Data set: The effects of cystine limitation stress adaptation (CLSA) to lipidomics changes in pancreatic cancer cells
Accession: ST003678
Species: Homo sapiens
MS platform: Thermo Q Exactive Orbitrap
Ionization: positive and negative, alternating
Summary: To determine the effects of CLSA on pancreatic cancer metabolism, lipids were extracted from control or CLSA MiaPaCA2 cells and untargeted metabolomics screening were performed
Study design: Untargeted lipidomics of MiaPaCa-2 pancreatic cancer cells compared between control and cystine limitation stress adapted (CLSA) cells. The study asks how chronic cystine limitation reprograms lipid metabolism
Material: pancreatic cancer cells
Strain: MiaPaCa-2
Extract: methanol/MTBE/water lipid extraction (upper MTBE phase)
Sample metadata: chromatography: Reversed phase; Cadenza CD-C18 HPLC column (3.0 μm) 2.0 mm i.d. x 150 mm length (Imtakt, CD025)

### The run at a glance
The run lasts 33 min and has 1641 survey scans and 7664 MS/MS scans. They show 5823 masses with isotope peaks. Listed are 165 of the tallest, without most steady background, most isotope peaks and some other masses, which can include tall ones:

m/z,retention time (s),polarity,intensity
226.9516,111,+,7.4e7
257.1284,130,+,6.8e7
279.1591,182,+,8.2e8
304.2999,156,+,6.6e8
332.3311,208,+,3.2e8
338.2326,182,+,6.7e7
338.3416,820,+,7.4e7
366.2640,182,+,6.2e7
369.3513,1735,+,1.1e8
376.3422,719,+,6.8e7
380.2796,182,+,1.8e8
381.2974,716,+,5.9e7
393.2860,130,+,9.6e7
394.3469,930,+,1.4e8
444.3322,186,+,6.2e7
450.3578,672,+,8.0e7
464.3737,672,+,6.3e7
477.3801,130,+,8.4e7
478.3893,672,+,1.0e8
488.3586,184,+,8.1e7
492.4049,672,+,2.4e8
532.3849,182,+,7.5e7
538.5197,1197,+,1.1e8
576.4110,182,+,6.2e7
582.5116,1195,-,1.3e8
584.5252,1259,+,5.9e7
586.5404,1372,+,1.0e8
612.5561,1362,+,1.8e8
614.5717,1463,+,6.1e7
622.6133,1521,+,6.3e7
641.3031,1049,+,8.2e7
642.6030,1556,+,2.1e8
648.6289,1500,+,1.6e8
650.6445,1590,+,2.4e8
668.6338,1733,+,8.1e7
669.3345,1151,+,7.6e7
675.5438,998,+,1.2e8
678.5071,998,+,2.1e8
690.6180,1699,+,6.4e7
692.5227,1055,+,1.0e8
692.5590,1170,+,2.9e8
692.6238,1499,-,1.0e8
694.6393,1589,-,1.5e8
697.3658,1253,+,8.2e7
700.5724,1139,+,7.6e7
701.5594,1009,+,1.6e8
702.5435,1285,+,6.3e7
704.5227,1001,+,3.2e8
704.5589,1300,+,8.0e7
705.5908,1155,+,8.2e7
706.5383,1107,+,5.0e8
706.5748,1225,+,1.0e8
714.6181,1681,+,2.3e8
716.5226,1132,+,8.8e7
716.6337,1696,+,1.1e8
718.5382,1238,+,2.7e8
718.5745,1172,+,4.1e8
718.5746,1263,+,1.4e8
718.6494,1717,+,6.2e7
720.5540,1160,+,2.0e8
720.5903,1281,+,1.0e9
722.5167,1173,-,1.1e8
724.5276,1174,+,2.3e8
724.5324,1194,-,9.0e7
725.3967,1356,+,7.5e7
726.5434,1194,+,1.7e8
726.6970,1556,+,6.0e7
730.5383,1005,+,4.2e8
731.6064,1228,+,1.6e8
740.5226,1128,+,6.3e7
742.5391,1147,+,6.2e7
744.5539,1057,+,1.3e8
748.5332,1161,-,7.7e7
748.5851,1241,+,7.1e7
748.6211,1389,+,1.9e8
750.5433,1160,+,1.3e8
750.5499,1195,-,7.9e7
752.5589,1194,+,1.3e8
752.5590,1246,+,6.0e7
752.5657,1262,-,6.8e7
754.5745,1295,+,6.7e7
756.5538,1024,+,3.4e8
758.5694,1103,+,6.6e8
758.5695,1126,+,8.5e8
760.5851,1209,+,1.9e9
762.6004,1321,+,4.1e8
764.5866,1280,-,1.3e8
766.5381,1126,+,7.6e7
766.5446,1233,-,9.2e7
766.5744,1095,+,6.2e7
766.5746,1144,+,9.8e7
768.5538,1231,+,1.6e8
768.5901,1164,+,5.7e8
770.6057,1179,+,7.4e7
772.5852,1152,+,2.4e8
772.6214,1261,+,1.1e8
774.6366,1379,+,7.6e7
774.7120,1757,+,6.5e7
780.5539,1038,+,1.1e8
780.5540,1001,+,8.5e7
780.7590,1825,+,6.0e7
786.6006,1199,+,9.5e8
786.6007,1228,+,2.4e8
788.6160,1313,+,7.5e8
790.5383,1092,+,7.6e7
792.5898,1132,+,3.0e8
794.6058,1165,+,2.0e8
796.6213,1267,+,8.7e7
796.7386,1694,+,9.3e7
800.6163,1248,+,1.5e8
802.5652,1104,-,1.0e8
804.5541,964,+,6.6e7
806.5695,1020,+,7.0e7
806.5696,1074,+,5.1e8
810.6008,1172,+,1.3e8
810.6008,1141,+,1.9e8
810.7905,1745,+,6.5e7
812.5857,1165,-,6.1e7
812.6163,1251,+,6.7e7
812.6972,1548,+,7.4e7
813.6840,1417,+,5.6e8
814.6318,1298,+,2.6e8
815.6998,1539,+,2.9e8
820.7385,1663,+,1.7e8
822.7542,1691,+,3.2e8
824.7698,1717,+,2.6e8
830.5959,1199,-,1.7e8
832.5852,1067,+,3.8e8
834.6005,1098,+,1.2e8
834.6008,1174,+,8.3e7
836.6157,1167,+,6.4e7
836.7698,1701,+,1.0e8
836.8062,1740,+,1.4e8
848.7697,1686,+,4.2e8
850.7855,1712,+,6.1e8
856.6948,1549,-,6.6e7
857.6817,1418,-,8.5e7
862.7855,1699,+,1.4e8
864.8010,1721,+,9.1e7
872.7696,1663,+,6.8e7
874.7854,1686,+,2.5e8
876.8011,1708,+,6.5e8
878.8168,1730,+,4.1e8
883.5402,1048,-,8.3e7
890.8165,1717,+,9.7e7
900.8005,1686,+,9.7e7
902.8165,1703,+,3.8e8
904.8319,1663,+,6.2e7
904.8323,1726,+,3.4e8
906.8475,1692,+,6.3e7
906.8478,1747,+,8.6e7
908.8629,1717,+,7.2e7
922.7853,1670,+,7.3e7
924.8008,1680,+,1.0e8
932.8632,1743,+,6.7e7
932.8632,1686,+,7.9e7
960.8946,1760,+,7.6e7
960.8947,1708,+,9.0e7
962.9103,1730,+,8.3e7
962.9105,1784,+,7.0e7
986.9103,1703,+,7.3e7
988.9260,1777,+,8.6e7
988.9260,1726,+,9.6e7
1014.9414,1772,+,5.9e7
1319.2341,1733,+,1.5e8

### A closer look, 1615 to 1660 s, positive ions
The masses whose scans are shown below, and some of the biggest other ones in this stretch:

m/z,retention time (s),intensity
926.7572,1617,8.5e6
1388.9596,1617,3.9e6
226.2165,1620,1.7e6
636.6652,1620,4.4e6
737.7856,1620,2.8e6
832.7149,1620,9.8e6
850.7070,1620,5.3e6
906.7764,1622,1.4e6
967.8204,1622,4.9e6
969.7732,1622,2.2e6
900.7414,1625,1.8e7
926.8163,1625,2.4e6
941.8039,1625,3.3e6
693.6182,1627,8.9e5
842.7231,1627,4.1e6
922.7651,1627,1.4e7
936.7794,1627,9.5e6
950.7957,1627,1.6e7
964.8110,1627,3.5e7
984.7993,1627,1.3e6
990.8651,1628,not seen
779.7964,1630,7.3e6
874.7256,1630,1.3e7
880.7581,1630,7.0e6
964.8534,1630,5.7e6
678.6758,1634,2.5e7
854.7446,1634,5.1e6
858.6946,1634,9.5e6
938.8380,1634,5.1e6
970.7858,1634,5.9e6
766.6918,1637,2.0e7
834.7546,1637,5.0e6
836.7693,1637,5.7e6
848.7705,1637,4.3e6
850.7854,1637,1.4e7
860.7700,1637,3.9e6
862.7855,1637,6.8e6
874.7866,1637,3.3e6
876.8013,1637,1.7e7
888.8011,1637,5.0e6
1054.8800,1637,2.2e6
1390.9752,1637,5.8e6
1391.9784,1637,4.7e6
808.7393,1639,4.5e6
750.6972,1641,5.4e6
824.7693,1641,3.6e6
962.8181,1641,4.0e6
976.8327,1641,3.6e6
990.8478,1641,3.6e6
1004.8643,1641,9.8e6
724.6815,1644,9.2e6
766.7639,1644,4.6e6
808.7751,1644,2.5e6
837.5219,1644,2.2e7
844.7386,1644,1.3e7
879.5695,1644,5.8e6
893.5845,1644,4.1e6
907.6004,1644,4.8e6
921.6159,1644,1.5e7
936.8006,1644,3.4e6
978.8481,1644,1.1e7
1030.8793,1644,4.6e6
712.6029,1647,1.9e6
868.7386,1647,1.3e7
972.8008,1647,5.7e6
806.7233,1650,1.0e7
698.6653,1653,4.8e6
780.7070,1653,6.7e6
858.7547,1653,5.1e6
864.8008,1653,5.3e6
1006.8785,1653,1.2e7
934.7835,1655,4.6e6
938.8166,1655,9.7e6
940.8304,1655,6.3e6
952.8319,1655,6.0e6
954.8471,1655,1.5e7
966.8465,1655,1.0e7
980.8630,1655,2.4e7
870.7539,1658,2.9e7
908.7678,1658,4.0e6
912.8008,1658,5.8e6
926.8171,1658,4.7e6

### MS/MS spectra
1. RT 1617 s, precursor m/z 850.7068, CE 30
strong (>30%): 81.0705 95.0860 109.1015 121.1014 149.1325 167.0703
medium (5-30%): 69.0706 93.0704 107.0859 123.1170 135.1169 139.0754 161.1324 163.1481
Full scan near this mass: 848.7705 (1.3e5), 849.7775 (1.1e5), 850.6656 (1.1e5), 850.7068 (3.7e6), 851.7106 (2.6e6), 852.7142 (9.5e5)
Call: Low-mass fragments fit 163.1481 C12H19+, 161.1324 C12H17+, 149.1325 C11H17+, 135.1169 C10H15+, 123.1170 C9H15+, 121.1014 C9H13+, 109.1015 C8H13+, 107.0859 C8H11+, 95.0860 C7H11+, 93.0704 C7H9+, 81.0705 C6H9+, 69.0706 C5H9+.

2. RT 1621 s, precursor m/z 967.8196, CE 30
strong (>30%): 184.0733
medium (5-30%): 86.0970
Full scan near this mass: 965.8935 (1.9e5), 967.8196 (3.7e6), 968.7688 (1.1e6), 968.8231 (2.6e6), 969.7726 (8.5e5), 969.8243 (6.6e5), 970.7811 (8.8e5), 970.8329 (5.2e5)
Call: Best ion formula, uncertain: C57H112N2O7P+. Confidence 0.60.
Assigned peaks: 86.0970 = C5H12N+ | 184.0733 = C5H15NO4P+

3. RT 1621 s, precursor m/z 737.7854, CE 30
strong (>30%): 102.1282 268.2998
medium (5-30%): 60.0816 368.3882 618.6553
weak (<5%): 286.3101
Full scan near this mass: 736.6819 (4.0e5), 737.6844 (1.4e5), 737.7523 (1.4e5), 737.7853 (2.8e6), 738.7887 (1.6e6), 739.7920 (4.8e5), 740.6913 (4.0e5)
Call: Low-mass fragments fit 102.1282 C6H16N+, 60.0816 C3H10N+. Ranked ion formulas (unconfirmed): C48H101N2O2+, score 0.46.

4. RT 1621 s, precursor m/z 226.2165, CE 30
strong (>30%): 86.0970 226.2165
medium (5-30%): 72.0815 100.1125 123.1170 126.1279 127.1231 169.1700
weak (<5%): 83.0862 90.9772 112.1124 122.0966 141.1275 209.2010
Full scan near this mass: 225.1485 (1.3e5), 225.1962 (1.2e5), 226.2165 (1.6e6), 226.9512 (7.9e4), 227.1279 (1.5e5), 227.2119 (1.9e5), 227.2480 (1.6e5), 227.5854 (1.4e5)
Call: C14H28NO+; most likely C14H27NO as [M+H]+. No structure assigned. Confidence 0.73.
Assigned peaks: 72.0815 = C4H10N+ | 83.0862 = C6H11+ | 86.0970 = C5H12N+ | 100.1125 = C6H14N+ | 112.1124 = C7H14N+ | 122.0966 = C8H12N+ | 123.1170 = C9H15+ | 126.1279 = C8H16N+ | 141.1275 = C9H17O+ (C5H11N lost) | 226.2165 = C14H28NO+ (precursor)

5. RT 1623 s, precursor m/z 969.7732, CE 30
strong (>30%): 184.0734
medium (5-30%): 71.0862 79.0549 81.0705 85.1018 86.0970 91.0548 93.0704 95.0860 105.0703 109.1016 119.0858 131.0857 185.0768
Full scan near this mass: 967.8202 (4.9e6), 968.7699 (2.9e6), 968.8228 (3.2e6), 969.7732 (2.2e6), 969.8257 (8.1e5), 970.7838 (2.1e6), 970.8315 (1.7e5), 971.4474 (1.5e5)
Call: Low-mass fragments fit 131.0857 C10H11+, 119.0858 C9H11+, 109.1016 C8H13+, 105.0703 C8H9+, 95.0860 C7H11+, 93.0704 C7H9+, 91.0548 C7H7+, 86.0970 C5H12N+, 85.1018 C6H13+, 81.0705 C6H9+, 79.0549 C6H7+, 71.0862 C5H11+.

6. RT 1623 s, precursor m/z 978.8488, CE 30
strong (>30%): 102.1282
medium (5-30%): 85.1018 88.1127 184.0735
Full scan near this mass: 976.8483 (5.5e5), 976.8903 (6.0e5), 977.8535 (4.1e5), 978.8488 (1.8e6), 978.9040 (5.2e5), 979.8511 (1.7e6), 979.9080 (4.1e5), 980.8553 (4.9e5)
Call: Best ion formula, uncertain: C63H112NO6+. Confidence 0.84.
Assigned peaks: 85.1018 = C6H13+

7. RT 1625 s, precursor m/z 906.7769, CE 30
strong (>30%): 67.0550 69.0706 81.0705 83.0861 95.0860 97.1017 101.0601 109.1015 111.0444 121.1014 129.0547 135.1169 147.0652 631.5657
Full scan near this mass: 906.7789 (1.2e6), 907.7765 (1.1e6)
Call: Low-mass fragments fit 135.1169 C10H15+, 129.0547 C6H9O3+, 121.1014 C9H13+, 111.0444 C6H7O2+, 109.1015 C8H13+, 101.0601 C5H9O2+, 97.1017 C7H13+, 95.0860 C7H11+, 83.0861 C6H11+, 81.0705 C6H9+, 69.0706 C5H9+, 67.0550 C5H7+.

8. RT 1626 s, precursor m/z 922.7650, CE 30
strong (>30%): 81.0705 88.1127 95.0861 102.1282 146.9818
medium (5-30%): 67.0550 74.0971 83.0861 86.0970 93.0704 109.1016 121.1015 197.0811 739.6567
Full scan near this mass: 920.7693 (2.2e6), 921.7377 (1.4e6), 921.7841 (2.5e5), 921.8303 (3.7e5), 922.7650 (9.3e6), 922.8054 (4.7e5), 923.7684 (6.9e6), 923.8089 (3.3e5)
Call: Low-mass fragments fit 121.1015 C9H13+, 109.1016 C8H13+, 102.1282 C6H16N+, 95.0861 C7H11+, 93.0704 C7H9+, 88.1127 C5H14N+, 86.0970 C5H12N+, 83.0861 C6H11+, 81.0705 C6H9+, 74.0971 C4H12N+, 67.0550 C5H7+.

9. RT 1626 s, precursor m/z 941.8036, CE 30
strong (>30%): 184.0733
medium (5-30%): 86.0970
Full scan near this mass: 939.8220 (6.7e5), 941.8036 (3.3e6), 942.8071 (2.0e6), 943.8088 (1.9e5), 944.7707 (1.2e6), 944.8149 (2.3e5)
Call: Best ion formula, uncertain: C55H110N2O7P+. Confidence 0.72.
Assigned peaks: 86.0970 = C5H12N+ | 184.0733 = C5H15NO4P+

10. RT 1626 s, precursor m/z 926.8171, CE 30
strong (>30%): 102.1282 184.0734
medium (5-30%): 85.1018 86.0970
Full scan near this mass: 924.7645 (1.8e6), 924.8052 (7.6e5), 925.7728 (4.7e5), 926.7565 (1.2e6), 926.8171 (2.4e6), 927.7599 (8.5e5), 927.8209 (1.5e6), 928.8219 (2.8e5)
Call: Low-mass fragments fit 102.1282 C6H16N+, 86.0970 C5H12N+, 85.1018 C6H13+.

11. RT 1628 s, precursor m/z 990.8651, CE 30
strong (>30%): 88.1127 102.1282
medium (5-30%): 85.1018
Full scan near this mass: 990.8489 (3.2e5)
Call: Low-mass fragments fit 102.1282 C6H16N+, 88.1127 C5H14N+, 85.1018 C6H13+.

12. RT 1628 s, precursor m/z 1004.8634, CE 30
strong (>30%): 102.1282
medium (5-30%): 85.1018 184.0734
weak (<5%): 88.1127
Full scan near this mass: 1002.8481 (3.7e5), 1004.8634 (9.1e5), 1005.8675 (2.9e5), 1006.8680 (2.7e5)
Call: Best ion formula, uncertain: C65H114NO6+. Confidence 0.80.
Assigned peaks: 85.1018 = C6H13+

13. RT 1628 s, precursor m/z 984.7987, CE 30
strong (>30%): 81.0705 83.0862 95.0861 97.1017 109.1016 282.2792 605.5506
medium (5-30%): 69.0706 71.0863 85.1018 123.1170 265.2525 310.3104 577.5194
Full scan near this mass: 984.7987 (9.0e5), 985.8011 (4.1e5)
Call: C57H111NO9P+; most likely C57H110NO9P as [M+H]+. No structure assigned. Confidence 0.77.
Chance of each structure for C57H110NO9P [M+H]+: CCCCCCCCC=CCCCCCCCC(=O)OC(COC(=O)CCCCCCCCCCCCCCCCC)COP(=O)(O)OCCNC(=O)CCCCCCCCCCCCCCC (47%) | not listed (53%)
Assigned peaks: 69.0706 = C5H9+ | 71.0863 = C5H11+ | 81.0705 = C6H9+ | 83.0862 = C6H11+ | 85.1018 = C6H13+ | 95.0861 = C7H11+ | 97.1017 = C7H13+ | 109.1016 = C8H13+ | 123.1170 = C9H15+ | 265.2525 = C18H33O+ | 282.2792 = C18H36NO+ | 310.3104 = C20H40NO+ | 577.5194 = C37H69O4+ | 605.5506 = C39H73O4+

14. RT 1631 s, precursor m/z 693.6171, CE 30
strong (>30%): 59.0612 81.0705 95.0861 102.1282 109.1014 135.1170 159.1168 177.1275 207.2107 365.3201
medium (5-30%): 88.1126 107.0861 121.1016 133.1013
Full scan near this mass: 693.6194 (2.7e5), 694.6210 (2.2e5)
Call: Low-mass fragments fit 159.1168 C12H15+, 135.1170 C10H15+, 133.1013 C10H13+, 121.1016 C9H13+, 109.1014 C8H13+, 107.0861 C8H11+, 102.1282 C6H16N+, 95.0861 C7H11+, 88.1126 C5H14N+, 81.0705 C6H9+, 59.0612 C2H7N2+.

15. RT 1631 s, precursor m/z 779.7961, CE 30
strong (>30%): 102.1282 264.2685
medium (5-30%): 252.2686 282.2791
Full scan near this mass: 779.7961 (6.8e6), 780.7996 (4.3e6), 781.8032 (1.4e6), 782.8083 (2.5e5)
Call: C50H103N2O3+; most likely C50H99NO3 as [M+NH4]+. No structure assigned. Confidence 0.77.
Assigned peaks: 102.1282 = C6H16N+ | 252.2686 = C17H34N+ | 264.2685 = C18H34N+ | 282.2791 = C18H36NO+

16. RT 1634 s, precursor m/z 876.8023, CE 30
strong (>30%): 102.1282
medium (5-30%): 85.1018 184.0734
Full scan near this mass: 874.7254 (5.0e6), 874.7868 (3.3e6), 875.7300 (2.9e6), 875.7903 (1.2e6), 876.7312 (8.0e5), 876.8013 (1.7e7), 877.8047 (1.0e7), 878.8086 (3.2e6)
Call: Best ion formula, uncertain: C55H106NO6+. Confidence 0.85.
Assigned peaks: 85.1018 = C6H13+

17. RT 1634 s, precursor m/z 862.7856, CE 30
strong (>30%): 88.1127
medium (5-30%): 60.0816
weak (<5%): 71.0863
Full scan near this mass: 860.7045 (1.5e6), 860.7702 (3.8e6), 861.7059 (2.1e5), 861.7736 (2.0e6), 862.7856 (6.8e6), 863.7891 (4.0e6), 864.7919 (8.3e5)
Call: Best ion formula, uncertain: C54H104NO6+. Confidence 0.83.
Assigned peaks: 71.0863 = C5H11+

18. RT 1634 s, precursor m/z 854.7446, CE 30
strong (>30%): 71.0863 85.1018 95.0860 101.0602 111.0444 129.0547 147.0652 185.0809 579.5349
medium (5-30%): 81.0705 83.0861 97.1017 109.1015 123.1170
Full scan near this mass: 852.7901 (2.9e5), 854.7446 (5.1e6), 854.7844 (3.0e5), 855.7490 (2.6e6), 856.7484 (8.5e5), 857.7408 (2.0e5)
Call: Best ion formula, uncertain: C51H100NO8+.
Assigned peaks: 71.0863 = C5H11+ | 81.0705 = C6H9+ | 83.0861 = C6H11+ | 85.1018 = C6H13+ | 95.0860 = C7H11+ | 97.1017 = C7H13+ | 101.0602 = C5H9O2+ | 109.1015 = C8H13+ | 111.0444 = C6H7O2+ | 123.1170 = C9H15+ | 129.0547 = C6H9O3+ | 147.0652 = C6H11O4+ | 185.0809 = C9H13O4+ | 579.5349 = C37H71O4+

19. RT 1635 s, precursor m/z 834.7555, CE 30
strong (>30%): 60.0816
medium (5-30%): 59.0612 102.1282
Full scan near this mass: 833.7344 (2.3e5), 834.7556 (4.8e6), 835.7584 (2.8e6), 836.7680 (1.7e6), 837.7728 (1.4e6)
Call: Best ion formula, uncertain: C52H100NO6+. This spectrum alone may not be enough to confirm it. Confidence 0.71.

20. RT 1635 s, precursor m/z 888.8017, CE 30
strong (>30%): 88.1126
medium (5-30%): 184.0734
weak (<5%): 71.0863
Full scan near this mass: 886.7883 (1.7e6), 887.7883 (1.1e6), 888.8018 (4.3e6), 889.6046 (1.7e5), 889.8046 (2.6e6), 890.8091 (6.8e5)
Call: Best ion formula, uncertain: C56H106NO6+. Confidence 0.83. Class: Glycerolipids.
Assigned peaks: 71.0863 = C5H11+

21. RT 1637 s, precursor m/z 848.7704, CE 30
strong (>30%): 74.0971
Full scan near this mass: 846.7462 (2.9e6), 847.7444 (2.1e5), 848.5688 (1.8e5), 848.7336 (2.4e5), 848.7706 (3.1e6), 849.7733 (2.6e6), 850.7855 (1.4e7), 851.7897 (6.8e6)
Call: Best ion formula, uncertain: C53H102NO6+. Confidence 0.80.

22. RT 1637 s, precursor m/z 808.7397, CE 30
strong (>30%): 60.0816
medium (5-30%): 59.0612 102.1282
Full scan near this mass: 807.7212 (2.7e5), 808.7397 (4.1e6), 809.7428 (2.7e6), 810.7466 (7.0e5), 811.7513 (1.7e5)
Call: Low-mass fragments fit 102.1282 C6H16N+, 60.0816 C3H10N+.

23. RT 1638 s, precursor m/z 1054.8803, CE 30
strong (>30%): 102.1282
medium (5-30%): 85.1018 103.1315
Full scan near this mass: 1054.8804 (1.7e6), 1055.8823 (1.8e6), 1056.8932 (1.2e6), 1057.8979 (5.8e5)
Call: Low-mass fragments fit 102.1282 C6H16N+, 85.1018 C6H13+.

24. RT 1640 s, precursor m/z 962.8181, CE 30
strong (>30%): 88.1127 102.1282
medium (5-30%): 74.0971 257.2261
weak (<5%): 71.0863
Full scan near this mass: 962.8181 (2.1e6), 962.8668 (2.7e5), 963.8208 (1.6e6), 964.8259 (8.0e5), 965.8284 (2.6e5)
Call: Best ion formula, uncertain: C62H108NO6+. Confidence 0.79.
Assigned peaks: 71.0863 = C5H11+ | 257.2261 = C19H29+

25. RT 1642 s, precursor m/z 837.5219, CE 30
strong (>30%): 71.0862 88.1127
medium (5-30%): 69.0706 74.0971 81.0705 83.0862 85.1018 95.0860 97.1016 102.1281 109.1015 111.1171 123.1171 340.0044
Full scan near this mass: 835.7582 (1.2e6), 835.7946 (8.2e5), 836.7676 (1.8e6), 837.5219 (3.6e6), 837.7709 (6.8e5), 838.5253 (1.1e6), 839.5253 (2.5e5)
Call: Low-mass fragments fit 123.1171 C9H15+, 111.1171 C8H15+, 109.1015 C8H13+, 102.1281 C6H16N+, 97.1016 C7H13+, 95.0860 C7H11+, 88.1127 C5H14N+, 85.1018 C6H13+, 83.0862 C6H11+, 81.0705 C6H9+, 74.0971 C4H12N+, 71.0862 C5H11+, 69.0706 C5H9+.

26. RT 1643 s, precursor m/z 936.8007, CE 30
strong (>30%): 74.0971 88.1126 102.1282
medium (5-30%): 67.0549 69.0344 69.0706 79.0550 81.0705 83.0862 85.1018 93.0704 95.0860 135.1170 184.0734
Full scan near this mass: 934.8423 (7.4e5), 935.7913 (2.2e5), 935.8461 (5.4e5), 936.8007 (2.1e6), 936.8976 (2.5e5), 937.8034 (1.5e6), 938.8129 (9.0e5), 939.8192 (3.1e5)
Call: Best ion formula, uncertain: C60H106NO6+. Confidence 0.58.
Assigned peaks: 67.0549 = C5H7+ | 69.0344 = C4H5O+ | 69.0706 = C5H9+ | 79.0550 = C6H7+ | 81.0705 = C6H9+ | 83.0862 = C6H11+ | 85.1018 = C6H13+ | 93.0704 = C7H9+ | 95.0860 = C7H11+ | 135.1170 = C10H15+

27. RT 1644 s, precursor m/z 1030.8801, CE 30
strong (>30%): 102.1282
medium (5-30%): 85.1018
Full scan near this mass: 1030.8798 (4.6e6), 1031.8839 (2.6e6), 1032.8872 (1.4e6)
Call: Best ion formula, uncertain: C67H116NO6+. This spectrum alone may not be enough to confirm it. Confidence 0.73.
Assigned peaks: 85.1018 = C6H13+

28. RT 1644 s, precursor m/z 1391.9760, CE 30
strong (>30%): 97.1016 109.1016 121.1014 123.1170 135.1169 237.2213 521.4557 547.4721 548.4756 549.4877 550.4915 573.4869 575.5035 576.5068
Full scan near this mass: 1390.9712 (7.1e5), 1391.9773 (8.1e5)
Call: Tentatively the lipid CL 70:5 (C79H144O17P2, [M+H-2H2O]+). Confidence 0.58.
Assigned peaks: 97.1016 = C7H13+ | 109.1016 = C8H13+ | 121.1014 = C9H13+ | 123.1170 = C9H15+ | 135.1169 = C10H15+ | 237.2213 = C16H29O+

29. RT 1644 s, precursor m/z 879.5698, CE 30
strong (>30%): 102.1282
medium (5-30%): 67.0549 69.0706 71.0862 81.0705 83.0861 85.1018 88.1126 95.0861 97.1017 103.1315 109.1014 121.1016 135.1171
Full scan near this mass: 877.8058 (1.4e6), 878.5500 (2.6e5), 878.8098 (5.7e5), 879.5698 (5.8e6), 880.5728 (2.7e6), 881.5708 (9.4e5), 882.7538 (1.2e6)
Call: Low-mass fragments fit 135.1171 C10H15+, 121.1016 C9H13+, 109.1014 C8H13+, 102.1282 C6H16N+, 97.1017 C7H13+, 95.0861 C7H11+, 88.1126 C5H14N+, 85.1018 C6H13+, 83.0861 C6H11+, 81.0705 C6H9+, 71.0862 C5H11+, 69.0706 C5H9+, 67.0549 C5H7+.

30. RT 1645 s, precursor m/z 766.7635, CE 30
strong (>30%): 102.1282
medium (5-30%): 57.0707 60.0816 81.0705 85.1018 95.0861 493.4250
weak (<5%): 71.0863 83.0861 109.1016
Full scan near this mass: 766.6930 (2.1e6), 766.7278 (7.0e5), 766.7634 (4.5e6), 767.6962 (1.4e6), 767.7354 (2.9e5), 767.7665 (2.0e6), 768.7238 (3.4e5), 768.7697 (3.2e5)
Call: Low-mass fragments fit 102.1282 C6H16N+, 95.0861 C7H11+, 85.1018 C6H13+, 81.0705 C6H9+, 60.0816 C3H10N+, 57.0707 C4H9+.

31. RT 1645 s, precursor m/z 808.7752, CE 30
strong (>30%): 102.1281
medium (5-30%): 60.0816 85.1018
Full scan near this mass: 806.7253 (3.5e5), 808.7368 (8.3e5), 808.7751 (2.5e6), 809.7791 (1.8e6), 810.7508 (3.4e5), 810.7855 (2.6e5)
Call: Best ion formula, uncertain: C51H102NO5+. Confidence 0.79.
Assigned peaks: 85.1018 = C6H13+

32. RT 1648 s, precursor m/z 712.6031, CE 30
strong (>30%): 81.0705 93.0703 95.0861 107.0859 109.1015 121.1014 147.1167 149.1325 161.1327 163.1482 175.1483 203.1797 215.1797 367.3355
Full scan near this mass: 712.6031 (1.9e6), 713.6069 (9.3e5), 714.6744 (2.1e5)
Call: Ranked ion formulas (unconfirmed): C49H78NO2+, score 0.74. If C49H78NO2+: assigned ions: 367.3355 C27H43+, 215.1797 C16H23+, 203.1797 C15H23+, 175.1483 C13H19+, 163.1482 C12H19+, 161.1327 C12H17+, 149.1325 C11H17+, 147.1167 C11H15+, 121.1014 C9H13+, 109.1015 C8H13+, 107.0859 C8H11+, 95.0861 C7H11+, 93.0703 C7H9+, 81.0705 C6H9+.

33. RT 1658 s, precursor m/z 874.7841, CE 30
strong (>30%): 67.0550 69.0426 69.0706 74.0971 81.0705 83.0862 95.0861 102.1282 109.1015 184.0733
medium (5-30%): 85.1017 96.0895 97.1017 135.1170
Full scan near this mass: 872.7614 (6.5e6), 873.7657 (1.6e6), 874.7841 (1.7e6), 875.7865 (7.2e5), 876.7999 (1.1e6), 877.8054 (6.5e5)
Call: Low-mass fragments fit 135.1170 C10H15+, 109.1015 C8H13+, 102.1282 C6H16N+, 97.1017 C7H13+, 95.0861 C7H11+, 85.1017 C6H13+, 83.0862 C6H11+, 81.0705 C6H9+, 74.0971 C4H12N+, 69.0706 C5H9+, 67.0550 C5H7+.

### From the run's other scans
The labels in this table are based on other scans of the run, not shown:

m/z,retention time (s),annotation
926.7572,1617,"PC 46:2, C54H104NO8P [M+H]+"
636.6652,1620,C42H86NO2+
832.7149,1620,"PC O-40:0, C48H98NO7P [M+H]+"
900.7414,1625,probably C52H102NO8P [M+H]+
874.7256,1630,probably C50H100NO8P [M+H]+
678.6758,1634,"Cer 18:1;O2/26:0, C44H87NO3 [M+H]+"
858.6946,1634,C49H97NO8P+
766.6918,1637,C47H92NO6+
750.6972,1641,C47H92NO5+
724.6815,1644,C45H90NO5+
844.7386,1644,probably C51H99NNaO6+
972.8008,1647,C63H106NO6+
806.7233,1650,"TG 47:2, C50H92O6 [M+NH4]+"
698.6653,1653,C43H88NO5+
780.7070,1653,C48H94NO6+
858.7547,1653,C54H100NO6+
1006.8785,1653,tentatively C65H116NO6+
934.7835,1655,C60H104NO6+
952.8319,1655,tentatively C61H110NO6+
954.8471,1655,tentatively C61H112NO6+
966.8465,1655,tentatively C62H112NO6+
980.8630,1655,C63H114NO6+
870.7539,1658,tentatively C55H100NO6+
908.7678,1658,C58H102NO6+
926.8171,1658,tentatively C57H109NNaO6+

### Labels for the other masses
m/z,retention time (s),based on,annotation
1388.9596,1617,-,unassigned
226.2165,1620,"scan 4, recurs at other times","probably C14H27NO [M+H]+ (perhaps background, or a peak's tail)"
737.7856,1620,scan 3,unassigned
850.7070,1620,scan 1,unassigned
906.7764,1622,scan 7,unassigned
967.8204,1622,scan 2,tentatively C57H112N2O7P+
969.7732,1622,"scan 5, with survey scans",probably an isotope peak of 968.7698
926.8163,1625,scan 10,unassigned
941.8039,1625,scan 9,tentatively C55H110N2O7P+
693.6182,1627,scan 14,unassigned
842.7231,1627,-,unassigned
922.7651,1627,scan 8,unassigned
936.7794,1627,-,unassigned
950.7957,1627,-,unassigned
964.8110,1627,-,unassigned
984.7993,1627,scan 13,probably C57H110NO9P [M+H]+
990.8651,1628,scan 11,unassigned
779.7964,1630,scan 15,probably C50H99NO3 [M+NH4]+
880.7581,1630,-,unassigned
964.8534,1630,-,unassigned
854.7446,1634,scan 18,tentatively C51H100NO8+
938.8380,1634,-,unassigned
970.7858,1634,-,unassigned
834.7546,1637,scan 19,tentatively C52H100NO6+
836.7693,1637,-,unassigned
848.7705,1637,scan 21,tentatively C53H102NO6+
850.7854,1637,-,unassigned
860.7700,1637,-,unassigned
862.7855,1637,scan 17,tentatively C54H104NO6+
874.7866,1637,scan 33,unassigned
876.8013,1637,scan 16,tentatively C55H106NO6+
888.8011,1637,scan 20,tentatively C56H106NO6+
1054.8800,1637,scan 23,unassigned
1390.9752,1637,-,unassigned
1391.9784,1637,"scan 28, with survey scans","probably an isotope peak of 1390.9752, and not the ion that its scan alone suggests"
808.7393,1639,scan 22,unassigned
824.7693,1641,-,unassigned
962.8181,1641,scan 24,tentatively C62H108NO6+
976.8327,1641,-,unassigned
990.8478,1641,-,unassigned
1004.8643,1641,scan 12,tentatively C65H114NO6+
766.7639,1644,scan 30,unassigned
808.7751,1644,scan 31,tentatively C51H102NO5+
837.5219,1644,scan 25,unassigned
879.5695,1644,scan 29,unassigned
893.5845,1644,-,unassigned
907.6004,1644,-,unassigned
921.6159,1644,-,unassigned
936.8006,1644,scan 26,tentatively C60H106NO6+
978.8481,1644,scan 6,tentatively C63H112NO6+
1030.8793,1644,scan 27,tentatively C67H116NO6+
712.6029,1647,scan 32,unassigned
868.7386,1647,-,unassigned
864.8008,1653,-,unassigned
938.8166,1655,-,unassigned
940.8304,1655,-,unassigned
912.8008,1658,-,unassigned